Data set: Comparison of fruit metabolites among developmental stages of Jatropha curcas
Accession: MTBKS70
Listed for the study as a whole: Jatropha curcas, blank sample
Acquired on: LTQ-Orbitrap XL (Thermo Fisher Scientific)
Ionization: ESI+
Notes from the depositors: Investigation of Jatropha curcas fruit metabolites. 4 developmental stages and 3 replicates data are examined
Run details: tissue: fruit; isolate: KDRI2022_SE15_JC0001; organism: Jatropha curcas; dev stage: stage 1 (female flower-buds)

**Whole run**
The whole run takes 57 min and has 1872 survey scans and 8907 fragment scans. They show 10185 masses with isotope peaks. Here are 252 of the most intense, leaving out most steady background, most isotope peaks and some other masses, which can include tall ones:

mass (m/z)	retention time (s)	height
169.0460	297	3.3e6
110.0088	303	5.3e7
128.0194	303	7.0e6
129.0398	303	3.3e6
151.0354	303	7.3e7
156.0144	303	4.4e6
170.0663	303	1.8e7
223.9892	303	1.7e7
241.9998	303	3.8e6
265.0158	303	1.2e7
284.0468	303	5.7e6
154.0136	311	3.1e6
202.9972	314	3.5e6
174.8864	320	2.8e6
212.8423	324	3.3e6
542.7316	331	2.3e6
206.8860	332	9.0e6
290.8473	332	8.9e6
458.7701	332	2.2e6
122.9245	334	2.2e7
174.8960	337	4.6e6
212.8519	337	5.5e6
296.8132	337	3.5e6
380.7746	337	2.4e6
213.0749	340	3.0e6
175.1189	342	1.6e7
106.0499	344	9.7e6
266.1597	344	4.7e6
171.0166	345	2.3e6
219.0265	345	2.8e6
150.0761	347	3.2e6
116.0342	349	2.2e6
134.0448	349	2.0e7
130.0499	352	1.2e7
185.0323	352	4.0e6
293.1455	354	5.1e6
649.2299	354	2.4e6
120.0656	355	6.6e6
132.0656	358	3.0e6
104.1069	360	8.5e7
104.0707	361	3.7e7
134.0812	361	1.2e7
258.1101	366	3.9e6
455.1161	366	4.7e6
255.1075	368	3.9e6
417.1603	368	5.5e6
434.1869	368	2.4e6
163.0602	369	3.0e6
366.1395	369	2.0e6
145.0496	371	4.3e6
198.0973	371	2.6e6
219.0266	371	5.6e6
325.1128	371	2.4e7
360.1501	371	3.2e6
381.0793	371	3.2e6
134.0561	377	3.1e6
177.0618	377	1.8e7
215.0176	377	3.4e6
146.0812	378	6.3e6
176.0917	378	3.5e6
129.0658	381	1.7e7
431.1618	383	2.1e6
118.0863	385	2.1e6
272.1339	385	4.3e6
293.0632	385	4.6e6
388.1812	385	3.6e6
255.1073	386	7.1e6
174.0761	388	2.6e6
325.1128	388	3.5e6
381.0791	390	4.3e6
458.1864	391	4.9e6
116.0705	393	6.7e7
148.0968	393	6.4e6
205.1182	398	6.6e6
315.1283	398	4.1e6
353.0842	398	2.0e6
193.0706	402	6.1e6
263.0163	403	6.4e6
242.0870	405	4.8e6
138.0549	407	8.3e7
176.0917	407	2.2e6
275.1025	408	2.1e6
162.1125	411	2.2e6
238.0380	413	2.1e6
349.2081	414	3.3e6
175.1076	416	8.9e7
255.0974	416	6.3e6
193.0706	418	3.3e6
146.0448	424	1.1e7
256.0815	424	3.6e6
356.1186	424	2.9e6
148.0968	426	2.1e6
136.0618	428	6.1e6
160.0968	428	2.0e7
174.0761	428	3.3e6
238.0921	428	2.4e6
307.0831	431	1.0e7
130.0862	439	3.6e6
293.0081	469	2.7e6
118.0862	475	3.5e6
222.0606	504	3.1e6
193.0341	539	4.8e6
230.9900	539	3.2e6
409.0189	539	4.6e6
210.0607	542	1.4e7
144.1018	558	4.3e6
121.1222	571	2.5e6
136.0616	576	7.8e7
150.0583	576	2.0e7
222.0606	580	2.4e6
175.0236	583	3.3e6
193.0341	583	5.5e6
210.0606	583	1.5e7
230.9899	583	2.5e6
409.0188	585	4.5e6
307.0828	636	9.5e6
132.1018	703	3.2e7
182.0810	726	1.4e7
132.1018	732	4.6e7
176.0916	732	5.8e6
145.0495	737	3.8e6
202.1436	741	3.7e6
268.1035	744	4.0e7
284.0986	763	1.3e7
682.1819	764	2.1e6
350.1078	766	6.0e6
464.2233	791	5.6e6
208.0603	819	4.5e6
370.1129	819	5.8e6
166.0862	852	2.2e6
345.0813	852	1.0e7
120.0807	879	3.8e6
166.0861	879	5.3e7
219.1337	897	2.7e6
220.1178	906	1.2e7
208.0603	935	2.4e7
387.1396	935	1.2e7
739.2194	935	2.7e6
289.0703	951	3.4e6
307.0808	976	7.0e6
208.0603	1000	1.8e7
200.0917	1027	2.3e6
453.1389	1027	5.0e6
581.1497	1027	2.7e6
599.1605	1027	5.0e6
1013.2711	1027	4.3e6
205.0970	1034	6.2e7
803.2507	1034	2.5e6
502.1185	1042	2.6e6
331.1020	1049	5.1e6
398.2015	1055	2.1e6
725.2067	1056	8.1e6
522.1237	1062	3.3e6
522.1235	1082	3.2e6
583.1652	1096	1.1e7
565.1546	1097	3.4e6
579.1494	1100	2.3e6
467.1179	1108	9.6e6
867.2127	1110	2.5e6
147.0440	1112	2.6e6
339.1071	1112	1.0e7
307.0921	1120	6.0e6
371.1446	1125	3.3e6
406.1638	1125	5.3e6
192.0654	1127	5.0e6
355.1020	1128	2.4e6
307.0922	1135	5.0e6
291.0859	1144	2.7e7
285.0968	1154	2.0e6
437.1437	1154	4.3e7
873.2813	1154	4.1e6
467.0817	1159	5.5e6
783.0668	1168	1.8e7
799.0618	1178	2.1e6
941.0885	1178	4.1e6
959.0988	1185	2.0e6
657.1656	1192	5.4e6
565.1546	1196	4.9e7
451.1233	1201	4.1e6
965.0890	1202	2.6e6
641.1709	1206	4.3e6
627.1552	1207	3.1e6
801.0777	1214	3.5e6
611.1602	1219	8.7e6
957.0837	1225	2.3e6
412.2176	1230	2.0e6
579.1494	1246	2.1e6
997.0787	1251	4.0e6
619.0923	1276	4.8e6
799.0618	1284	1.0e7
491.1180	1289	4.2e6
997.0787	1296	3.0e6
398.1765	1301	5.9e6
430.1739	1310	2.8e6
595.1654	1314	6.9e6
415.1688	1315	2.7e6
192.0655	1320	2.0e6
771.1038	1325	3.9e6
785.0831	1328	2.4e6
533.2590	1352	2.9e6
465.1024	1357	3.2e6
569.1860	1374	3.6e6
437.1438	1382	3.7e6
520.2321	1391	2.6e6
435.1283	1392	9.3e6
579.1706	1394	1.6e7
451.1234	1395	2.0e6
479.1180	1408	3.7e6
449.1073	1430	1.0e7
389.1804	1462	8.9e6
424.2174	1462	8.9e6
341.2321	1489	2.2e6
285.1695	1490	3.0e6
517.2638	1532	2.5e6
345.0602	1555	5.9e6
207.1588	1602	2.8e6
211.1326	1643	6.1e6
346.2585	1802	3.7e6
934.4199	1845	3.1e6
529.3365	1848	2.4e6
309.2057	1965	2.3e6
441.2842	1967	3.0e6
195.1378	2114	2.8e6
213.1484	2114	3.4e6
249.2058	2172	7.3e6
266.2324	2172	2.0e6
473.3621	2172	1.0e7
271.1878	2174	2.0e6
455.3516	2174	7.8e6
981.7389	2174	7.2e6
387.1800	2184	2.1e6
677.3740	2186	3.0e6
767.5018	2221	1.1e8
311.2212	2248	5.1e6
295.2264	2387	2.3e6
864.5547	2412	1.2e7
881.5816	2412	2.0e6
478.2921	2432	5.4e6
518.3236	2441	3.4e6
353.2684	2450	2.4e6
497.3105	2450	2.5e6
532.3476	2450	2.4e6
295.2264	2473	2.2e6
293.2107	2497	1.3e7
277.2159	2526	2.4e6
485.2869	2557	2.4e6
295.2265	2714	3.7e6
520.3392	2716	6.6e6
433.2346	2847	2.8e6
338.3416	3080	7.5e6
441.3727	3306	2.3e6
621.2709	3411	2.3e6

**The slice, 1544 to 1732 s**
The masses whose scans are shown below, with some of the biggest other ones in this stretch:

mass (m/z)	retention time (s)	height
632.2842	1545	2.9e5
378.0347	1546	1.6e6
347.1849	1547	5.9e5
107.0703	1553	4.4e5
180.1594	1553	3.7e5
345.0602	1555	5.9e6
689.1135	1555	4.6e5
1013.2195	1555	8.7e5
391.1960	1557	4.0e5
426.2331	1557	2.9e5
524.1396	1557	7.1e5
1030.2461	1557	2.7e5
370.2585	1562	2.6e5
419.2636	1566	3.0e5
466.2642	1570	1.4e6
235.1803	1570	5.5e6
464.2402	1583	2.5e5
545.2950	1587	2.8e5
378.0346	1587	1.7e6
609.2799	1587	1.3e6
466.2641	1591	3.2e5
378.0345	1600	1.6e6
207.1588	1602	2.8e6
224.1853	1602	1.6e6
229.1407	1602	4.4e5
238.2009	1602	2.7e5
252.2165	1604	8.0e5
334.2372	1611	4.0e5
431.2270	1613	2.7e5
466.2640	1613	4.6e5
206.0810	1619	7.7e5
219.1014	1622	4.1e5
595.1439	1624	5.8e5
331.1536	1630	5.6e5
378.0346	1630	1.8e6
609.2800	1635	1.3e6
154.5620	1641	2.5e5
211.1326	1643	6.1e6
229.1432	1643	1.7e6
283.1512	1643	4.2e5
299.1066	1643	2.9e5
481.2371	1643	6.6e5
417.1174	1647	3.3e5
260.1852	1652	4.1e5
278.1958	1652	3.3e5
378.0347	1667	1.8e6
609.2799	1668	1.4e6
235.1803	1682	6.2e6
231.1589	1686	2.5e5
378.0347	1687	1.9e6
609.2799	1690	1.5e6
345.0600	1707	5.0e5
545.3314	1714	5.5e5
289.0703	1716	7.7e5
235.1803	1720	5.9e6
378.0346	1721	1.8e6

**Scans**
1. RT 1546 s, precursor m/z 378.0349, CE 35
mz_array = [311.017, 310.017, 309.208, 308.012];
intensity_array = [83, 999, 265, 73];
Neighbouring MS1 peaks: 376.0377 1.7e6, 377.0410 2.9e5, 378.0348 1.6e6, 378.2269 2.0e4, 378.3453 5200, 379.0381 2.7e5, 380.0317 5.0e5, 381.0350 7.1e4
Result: Likely inorganic or metal-containing ion. This scan alone may not settle the call. Estimated probability 0.78.

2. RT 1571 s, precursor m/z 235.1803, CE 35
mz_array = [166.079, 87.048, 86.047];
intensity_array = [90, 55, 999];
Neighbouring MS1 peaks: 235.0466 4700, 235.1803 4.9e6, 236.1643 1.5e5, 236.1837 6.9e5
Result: Best ion formula, uncertain: C14H23N2O+. This scan alone may not settle the call. Estimated probability 0.70.

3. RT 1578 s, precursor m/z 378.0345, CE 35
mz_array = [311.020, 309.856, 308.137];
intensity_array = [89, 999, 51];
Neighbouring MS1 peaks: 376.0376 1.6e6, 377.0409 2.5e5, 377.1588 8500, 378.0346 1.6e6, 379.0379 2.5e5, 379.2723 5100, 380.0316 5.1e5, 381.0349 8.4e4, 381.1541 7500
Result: Likely inorganic or metal-containing ion. This scan alone may not settle the call. Estimated probability 0.78.

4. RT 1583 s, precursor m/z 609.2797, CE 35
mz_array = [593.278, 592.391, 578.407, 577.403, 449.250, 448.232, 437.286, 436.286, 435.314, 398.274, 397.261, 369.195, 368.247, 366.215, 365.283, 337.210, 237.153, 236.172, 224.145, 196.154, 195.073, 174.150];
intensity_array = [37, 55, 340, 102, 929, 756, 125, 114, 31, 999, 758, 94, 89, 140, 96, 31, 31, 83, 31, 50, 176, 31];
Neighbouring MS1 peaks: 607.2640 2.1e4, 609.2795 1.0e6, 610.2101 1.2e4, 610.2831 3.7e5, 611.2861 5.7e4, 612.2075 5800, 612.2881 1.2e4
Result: Tentatively Reserpine, COC(=O)C1C2CC3c4[nH]c5cc(OC)ccc5c4CCN3CC2CC(OC(=O)c2cc(OC)c(OC)c(OC)c2)C1OC (C33H40N2O9, [M+H]+). This scan alone may not settle the call. Estimated probability 0.52.
Fragment ions:
369.195 C25H25N2O+
436.286 C28H38NO3+
437.286 C32H37O+
448.232 C24H34NO7+
Candidates for C33H40N2O9 [M+H]+, with the chance of each:
Reserpine, COC(=O)C1C2CC3c4[nH]c5cc(OC)ccc5c4CCN3CC2CC(OC(=O)c2cc(OC)c(OC)c(OC)c2)C1OC 0.52
Methoserpidine, COC(=O)C1C2CC3c4[nH]c5ccc(OC)cc5c4CCN3CC2CC(OC(=O)c2cc(OC)c(OC)c(OC)c2)C1OC 0.07
COc1ccc2c3c([nH]c2c1)C1CC2C(CC(OC(=O)c4cc(OC)c(OC)c(OC)c4)C(OC)C2OC(C)=O)CN1CC3 0.03
something else 0.38

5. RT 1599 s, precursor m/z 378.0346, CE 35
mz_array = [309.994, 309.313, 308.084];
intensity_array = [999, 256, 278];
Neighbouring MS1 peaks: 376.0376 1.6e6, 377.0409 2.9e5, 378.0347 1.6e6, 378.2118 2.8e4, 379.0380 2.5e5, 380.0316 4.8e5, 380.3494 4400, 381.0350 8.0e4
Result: Likely inorganic or metal-containing ion. This scan alone may not settle the call. Estimated probability 0.78.

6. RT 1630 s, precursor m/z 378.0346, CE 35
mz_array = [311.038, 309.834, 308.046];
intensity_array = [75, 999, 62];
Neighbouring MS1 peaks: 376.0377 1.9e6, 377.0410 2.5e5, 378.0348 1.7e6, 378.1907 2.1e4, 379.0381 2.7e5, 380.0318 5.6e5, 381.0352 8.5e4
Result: Likely inorganic or metal-containing ion. This scan alone may not settle the call. Estimated probability 0.78.

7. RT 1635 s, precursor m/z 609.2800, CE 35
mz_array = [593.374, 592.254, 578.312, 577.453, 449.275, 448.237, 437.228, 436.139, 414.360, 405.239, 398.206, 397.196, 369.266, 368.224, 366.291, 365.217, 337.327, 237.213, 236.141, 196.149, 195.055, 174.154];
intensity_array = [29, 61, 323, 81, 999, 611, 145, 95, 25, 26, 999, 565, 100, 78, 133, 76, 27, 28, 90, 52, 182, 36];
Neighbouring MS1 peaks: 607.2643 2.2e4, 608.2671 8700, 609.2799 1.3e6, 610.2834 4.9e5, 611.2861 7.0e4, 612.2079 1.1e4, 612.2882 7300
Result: Tentatively Reserpine, COC(=O)C1C2CC3c4[nH]c5cc(OC)ccc5c4CCN3CC2CC(OC(=O)c2cc(OC)c(OC)c(OC)c2)C1OC (C33H40N2O9, [M+H]+). This scan alone may not settle the call. Estimated probability 0.52.
Fragment ions:
195.055 C12H7N2O+
365.217 C17H33O8+
436.139 C24H22NO7+
592.254 C33H38NO9+ (NH3 lost)
Candidates for C33H40N2O9 [M+H]+, with the chance of each:
Reserpine, COC(=O)C1C2CC3c4[nH]c5cc(OC)ccc5c4CCN3CC2CC(OC(=O)c2cc(OC)c(OC)c(OC)c2)C1OC 0.52
Methoserpidine, COC(=O)C1C2CC3c4[nH]c5ccc(OC)cc5c4CCN3CC2CC(OC(=O)c2cc(OC)c(OC)c(OC)c2)C1OC 0.04
something else 0.44

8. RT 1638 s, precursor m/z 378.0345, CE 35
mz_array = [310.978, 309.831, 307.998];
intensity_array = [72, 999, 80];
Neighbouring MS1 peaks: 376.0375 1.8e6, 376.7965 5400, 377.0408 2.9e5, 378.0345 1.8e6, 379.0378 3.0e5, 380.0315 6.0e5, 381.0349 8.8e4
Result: Likely inorganic or metal-containing ion. This scan alone may not settle the call. Estimated probability 0.78.

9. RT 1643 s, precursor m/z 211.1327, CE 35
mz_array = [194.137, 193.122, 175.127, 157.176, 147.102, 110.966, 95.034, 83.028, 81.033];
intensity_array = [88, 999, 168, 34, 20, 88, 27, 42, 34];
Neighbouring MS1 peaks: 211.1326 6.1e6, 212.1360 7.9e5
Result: Best ion formula, uncertain: C12H19O3+. Estimated probability 0.59.
Fragment ions:
193.122 C12H17O2+ (H2O lost)

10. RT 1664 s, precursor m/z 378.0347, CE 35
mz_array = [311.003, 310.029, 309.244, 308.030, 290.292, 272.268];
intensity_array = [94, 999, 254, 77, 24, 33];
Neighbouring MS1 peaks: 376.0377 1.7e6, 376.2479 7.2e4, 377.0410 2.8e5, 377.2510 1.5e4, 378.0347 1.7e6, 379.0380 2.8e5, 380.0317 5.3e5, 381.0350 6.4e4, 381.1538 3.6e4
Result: Likely inorganic or metal-containing ion. This scan alone may not settle the call. Estimated probability 0.78.

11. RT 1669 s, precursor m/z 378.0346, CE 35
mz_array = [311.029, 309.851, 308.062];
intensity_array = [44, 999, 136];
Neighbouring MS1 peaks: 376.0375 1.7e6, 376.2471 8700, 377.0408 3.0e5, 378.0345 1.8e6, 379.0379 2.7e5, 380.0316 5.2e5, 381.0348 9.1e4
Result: Likely inorganic or metal-containing ion. This scan alone may not settle the call. Estimated probability 0.78.

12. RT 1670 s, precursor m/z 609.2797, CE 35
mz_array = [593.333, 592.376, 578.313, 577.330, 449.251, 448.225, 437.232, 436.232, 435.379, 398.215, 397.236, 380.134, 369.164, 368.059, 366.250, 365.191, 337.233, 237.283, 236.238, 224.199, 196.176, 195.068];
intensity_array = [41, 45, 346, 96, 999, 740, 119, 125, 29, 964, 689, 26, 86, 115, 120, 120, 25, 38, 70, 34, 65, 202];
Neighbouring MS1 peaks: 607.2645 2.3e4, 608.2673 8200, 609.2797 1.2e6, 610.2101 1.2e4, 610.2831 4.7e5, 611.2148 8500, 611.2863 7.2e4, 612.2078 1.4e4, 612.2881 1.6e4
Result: Best ion formula, uncertain: C33H41N2O9+. This scan alone may not settle the call. Estimated probability 0.74.
Fragment ions:
236.238 C16H30N+
369.164 C17H25N2O7+
436.232 C23H34NO7+
448.225 C31H30NO2+

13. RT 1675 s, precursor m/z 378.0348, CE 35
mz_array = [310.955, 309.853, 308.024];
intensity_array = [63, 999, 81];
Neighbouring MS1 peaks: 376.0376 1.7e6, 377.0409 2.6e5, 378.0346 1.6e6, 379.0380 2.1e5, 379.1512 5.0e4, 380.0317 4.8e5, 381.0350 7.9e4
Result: Likely inorganic or metal-containing ion. Estimated probability 0.80.

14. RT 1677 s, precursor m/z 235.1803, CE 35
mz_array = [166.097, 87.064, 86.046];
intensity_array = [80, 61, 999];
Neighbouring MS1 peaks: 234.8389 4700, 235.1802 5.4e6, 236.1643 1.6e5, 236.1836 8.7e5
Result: Best ion formula, uncertain: C14H23N2O+. Estimated probability 0.61.

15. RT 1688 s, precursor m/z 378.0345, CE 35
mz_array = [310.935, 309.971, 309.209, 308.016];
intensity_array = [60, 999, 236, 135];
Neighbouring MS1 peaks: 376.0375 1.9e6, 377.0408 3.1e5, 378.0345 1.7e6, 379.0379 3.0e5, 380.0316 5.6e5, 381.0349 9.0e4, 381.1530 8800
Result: Likely inorganic or metal-containing ion. Estimated probability 0.80.

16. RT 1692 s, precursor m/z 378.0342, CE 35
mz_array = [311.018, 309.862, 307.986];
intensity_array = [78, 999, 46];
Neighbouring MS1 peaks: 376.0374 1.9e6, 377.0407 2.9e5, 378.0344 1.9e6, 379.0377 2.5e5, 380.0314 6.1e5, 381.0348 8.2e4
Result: Likely inorganic or metal-containing ion. This scan alone may not settle the call. Estimated probability 0.78.

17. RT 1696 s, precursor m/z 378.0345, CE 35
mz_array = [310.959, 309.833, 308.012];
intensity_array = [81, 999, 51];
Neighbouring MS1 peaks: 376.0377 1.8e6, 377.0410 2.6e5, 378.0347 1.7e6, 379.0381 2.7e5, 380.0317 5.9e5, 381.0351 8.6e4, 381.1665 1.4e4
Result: Likely inorganic or metal-containing ion. This scan alone may not settle the call. Estimated probability 0.78.

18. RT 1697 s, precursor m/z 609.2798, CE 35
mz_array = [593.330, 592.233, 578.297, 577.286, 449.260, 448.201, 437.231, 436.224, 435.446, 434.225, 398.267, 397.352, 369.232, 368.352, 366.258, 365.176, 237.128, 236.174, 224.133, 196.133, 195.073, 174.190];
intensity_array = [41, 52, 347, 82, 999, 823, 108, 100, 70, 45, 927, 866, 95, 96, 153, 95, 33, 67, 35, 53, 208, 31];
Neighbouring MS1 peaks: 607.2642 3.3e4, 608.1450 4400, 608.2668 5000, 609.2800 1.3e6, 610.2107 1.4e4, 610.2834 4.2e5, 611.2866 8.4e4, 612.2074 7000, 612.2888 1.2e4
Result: Tentatively Reserpine, COC(=O)C1C2CC3c4[nH]c5cc(OC)ccc5c4CCN3CC2CC(OC(=O)c2cc(OC)c(OC)c(OC)c2)C1OC (C33H40N2O9, [M+H]+). This scan alone may not settle the call. Estimated probability 0.58.
Fragment ions:
196.133 C11H18NO2+
365.176 C23H25O4+
369.232 C26H29N2+
Candidates for C33H40N2O9 [M+H]+, with the chance of each:
Reserpine, COC(=O)C1C2CC3c4[nH]c5cc(OC)ccc5c4CCN3CC2CC(OC(=O)c2cc(OC)c(OC)c(OC)c2)C1OC 0.58
Methoserpidine, COC(=O)C1C2CC3c4[nH]c5ccc(OC)cc5c4CCN3CC2CC(OC(=O)c2cc(OC)c(OC)c(OC)c2)C1OC 0.05
something else 0.37

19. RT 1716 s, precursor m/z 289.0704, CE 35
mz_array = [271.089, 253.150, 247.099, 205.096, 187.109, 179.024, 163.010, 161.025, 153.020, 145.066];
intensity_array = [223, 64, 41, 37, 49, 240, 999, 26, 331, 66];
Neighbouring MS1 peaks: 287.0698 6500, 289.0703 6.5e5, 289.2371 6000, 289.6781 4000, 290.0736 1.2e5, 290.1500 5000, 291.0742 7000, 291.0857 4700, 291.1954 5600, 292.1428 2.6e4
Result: Best ion formula, uncertain: C15H13O6+. This scan alone may not settle the call. Much of the strong signal is not assigned to this ion.

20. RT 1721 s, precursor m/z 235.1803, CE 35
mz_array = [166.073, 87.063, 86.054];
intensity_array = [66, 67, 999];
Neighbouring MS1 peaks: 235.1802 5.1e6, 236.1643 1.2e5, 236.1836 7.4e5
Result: Best ion formula, uncertain: C14H23N2O+. Much of the strong signal is not assigned to this ion.

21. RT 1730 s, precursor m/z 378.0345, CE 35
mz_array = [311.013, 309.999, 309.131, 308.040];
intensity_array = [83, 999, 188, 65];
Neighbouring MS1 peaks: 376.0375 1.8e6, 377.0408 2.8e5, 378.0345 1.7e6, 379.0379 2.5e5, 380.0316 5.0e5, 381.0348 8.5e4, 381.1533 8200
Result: Likely inorganic or metal-containing ion. This scan alone may not settle the call. Estimated probability 0.78.

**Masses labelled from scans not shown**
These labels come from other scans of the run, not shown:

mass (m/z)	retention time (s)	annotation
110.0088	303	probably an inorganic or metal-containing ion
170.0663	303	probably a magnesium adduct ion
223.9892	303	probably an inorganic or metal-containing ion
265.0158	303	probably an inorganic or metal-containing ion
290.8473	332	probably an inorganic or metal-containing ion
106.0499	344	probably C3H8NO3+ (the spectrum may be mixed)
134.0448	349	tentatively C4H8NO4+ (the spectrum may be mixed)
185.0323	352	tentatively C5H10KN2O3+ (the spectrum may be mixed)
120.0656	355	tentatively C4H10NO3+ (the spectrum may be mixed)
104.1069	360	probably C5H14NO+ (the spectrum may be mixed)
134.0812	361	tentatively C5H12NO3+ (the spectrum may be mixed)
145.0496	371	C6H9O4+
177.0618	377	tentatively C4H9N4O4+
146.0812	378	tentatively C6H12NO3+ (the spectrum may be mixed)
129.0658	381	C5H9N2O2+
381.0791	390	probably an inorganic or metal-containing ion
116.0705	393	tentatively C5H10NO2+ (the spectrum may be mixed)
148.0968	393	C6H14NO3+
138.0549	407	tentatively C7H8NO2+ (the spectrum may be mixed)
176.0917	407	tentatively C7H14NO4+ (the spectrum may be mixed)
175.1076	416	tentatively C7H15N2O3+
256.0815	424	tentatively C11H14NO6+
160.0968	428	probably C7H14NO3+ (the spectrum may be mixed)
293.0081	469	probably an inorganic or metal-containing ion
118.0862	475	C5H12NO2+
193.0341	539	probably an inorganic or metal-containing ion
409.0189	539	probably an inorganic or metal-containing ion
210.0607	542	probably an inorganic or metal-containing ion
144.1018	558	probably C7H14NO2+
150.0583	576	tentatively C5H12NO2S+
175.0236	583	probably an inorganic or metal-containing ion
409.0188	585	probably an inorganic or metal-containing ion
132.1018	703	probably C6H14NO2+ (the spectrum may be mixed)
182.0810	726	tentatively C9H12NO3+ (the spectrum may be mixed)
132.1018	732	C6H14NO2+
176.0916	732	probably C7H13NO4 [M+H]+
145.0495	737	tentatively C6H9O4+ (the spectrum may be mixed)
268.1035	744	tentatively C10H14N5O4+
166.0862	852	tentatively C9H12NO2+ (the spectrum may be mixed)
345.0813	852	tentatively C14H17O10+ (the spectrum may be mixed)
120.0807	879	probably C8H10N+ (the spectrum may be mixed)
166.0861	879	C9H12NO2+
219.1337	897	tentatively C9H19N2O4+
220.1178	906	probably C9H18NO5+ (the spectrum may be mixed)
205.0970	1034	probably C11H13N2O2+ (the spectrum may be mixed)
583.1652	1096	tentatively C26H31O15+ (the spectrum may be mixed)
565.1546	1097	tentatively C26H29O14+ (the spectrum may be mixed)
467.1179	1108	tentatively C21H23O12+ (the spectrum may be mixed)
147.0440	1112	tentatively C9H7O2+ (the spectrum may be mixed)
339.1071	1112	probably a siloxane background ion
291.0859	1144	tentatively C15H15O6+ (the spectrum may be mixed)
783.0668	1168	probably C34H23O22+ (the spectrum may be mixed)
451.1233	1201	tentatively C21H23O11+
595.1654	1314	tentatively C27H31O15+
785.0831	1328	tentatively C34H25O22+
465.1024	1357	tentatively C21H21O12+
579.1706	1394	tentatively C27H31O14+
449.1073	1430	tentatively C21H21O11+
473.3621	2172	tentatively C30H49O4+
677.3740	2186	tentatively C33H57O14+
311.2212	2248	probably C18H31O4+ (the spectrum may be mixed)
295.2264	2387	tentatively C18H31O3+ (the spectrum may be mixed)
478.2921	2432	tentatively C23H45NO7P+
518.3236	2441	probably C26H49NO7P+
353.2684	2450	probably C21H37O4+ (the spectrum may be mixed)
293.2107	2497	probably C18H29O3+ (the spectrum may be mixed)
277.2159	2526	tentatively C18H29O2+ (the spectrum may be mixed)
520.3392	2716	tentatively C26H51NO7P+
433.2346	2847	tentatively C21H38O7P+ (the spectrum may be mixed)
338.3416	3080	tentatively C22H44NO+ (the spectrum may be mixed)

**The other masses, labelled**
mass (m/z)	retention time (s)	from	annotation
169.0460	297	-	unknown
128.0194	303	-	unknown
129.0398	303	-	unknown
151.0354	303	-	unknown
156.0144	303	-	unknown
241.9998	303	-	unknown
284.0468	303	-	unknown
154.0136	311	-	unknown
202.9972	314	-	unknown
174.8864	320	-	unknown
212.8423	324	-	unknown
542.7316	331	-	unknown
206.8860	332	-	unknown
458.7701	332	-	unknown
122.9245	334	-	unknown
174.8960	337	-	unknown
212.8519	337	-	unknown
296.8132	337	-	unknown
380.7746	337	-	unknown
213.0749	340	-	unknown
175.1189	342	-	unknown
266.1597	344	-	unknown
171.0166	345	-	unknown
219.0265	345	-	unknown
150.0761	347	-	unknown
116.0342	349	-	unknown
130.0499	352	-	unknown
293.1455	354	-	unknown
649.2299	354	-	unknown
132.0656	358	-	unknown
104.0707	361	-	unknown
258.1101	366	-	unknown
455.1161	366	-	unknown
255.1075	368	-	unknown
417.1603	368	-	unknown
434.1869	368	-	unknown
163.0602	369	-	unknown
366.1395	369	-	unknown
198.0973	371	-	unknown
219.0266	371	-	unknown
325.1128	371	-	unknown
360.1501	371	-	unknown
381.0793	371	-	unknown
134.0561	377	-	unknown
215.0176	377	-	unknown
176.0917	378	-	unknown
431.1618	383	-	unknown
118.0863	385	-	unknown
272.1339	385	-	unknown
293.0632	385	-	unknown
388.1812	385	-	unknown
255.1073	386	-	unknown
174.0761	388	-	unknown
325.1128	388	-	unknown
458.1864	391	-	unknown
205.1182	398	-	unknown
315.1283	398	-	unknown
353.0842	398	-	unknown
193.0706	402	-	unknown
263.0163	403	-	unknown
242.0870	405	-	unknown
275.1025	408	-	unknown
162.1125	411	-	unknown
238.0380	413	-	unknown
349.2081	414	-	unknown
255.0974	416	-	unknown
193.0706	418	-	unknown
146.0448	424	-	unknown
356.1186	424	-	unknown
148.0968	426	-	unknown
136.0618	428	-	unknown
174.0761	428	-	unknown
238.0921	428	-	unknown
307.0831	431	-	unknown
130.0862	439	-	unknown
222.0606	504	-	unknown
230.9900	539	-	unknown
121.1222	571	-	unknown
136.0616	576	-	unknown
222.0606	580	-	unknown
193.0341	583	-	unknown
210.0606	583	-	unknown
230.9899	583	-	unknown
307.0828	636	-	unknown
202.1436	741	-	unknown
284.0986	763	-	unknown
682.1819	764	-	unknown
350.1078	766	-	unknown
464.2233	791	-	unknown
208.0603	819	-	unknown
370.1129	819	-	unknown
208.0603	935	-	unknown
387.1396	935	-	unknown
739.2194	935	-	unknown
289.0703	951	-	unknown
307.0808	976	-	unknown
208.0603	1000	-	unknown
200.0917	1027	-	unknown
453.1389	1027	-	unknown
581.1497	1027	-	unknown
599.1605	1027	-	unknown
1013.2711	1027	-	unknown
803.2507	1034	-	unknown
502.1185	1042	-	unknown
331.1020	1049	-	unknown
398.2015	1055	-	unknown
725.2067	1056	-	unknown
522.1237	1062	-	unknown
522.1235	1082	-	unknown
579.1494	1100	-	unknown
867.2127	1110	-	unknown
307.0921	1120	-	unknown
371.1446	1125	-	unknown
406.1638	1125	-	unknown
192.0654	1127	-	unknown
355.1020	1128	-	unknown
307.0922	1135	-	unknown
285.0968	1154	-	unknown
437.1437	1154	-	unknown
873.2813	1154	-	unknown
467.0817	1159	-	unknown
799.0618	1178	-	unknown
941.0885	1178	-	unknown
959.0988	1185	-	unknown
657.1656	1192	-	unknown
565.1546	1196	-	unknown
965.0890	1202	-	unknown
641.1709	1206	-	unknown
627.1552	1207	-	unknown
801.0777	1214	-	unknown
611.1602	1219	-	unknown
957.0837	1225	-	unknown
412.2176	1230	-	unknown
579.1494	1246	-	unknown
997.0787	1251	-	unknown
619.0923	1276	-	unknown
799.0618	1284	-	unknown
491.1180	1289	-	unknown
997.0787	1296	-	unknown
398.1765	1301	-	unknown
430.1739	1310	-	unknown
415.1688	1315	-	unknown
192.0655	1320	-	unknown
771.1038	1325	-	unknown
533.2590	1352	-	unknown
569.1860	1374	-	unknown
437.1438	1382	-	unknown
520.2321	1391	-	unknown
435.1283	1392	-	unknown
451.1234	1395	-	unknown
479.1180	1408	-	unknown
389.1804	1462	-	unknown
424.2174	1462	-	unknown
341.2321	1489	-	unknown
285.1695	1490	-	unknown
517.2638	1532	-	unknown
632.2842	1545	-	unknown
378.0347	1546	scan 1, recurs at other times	probably an inorganic or metal-containing ion (perhaps background, or a peak's tail)
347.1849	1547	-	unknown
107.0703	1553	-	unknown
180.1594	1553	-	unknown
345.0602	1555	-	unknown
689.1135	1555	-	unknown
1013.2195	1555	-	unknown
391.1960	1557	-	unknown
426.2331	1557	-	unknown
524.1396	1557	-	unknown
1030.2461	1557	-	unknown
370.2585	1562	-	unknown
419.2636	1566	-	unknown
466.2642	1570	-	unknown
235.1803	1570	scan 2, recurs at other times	tentatively C14H23N2O+ (perhaps background, or a peak's tail)
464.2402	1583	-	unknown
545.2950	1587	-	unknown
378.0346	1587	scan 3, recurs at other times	probably an inorganic or metal-containing ion (perhaps background, or a peak's tail)
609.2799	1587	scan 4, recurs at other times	tentatively Reserpine, C33H40N2O9 [M+H]+, often an added standard (perhaps background, or a peak's tail)
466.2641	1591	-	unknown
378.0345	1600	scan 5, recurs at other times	probably an inorganic or metal-containing ion (perhaps background, or a peak's tail)
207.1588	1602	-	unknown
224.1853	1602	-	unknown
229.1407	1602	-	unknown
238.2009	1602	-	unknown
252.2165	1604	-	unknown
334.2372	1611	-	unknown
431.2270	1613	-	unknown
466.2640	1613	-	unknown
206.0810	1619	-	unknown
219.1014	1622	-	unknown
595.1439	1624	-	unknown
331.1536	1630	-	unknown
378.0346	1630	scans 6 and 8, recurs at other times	probably an inorganic or metal-containing ion (perhaps background, or a peak's tail)
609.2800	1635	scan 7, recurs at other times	tentatively Reserpine, C33H40N2O9 [M+H]+, often an added standard (perhaps background, or a peak's tail)
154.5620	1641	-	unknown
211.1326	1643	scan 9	tentatively C12H19O3+
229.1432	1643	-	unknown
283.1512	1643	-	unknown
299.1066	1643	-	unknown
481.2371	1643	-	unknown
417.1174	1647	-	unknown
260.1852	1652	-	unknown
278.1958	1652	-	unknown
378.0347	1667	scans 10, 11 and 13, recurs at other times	probably an inorganic or metal-containing ion (perhaps background, or a peak's tail)
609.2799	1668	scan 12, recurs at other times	tentatively C33H41N2O9+ (perhaps background, or a peak's tail)
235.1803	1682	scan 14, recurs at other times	tentatively C14H23N2O+ (perhaps background, or a peak's tail)
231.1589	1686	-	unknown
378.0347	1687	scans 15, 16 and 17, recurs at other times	probably an inorganic or metal-containing ion (perhaps background, or a peak's tail)
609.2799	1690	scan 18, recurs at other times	tentatively Reserpine, C33H40N2O9 [M+H]+, often an added standard (perhaps background, or a peak's tail)
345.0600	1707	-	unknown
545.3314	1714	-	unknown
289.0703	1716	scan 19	tentatively C15H13O6+ (the spectrum may be mixed)
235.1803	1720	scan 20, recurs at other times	tentatively C14H23N2O+ (the spectrum may be mixed) (perhaps background, or a peak's tail)
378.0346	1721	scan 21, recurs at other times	probably an inorganic or metal-containing ion (perhaps background, or a peak's tail)
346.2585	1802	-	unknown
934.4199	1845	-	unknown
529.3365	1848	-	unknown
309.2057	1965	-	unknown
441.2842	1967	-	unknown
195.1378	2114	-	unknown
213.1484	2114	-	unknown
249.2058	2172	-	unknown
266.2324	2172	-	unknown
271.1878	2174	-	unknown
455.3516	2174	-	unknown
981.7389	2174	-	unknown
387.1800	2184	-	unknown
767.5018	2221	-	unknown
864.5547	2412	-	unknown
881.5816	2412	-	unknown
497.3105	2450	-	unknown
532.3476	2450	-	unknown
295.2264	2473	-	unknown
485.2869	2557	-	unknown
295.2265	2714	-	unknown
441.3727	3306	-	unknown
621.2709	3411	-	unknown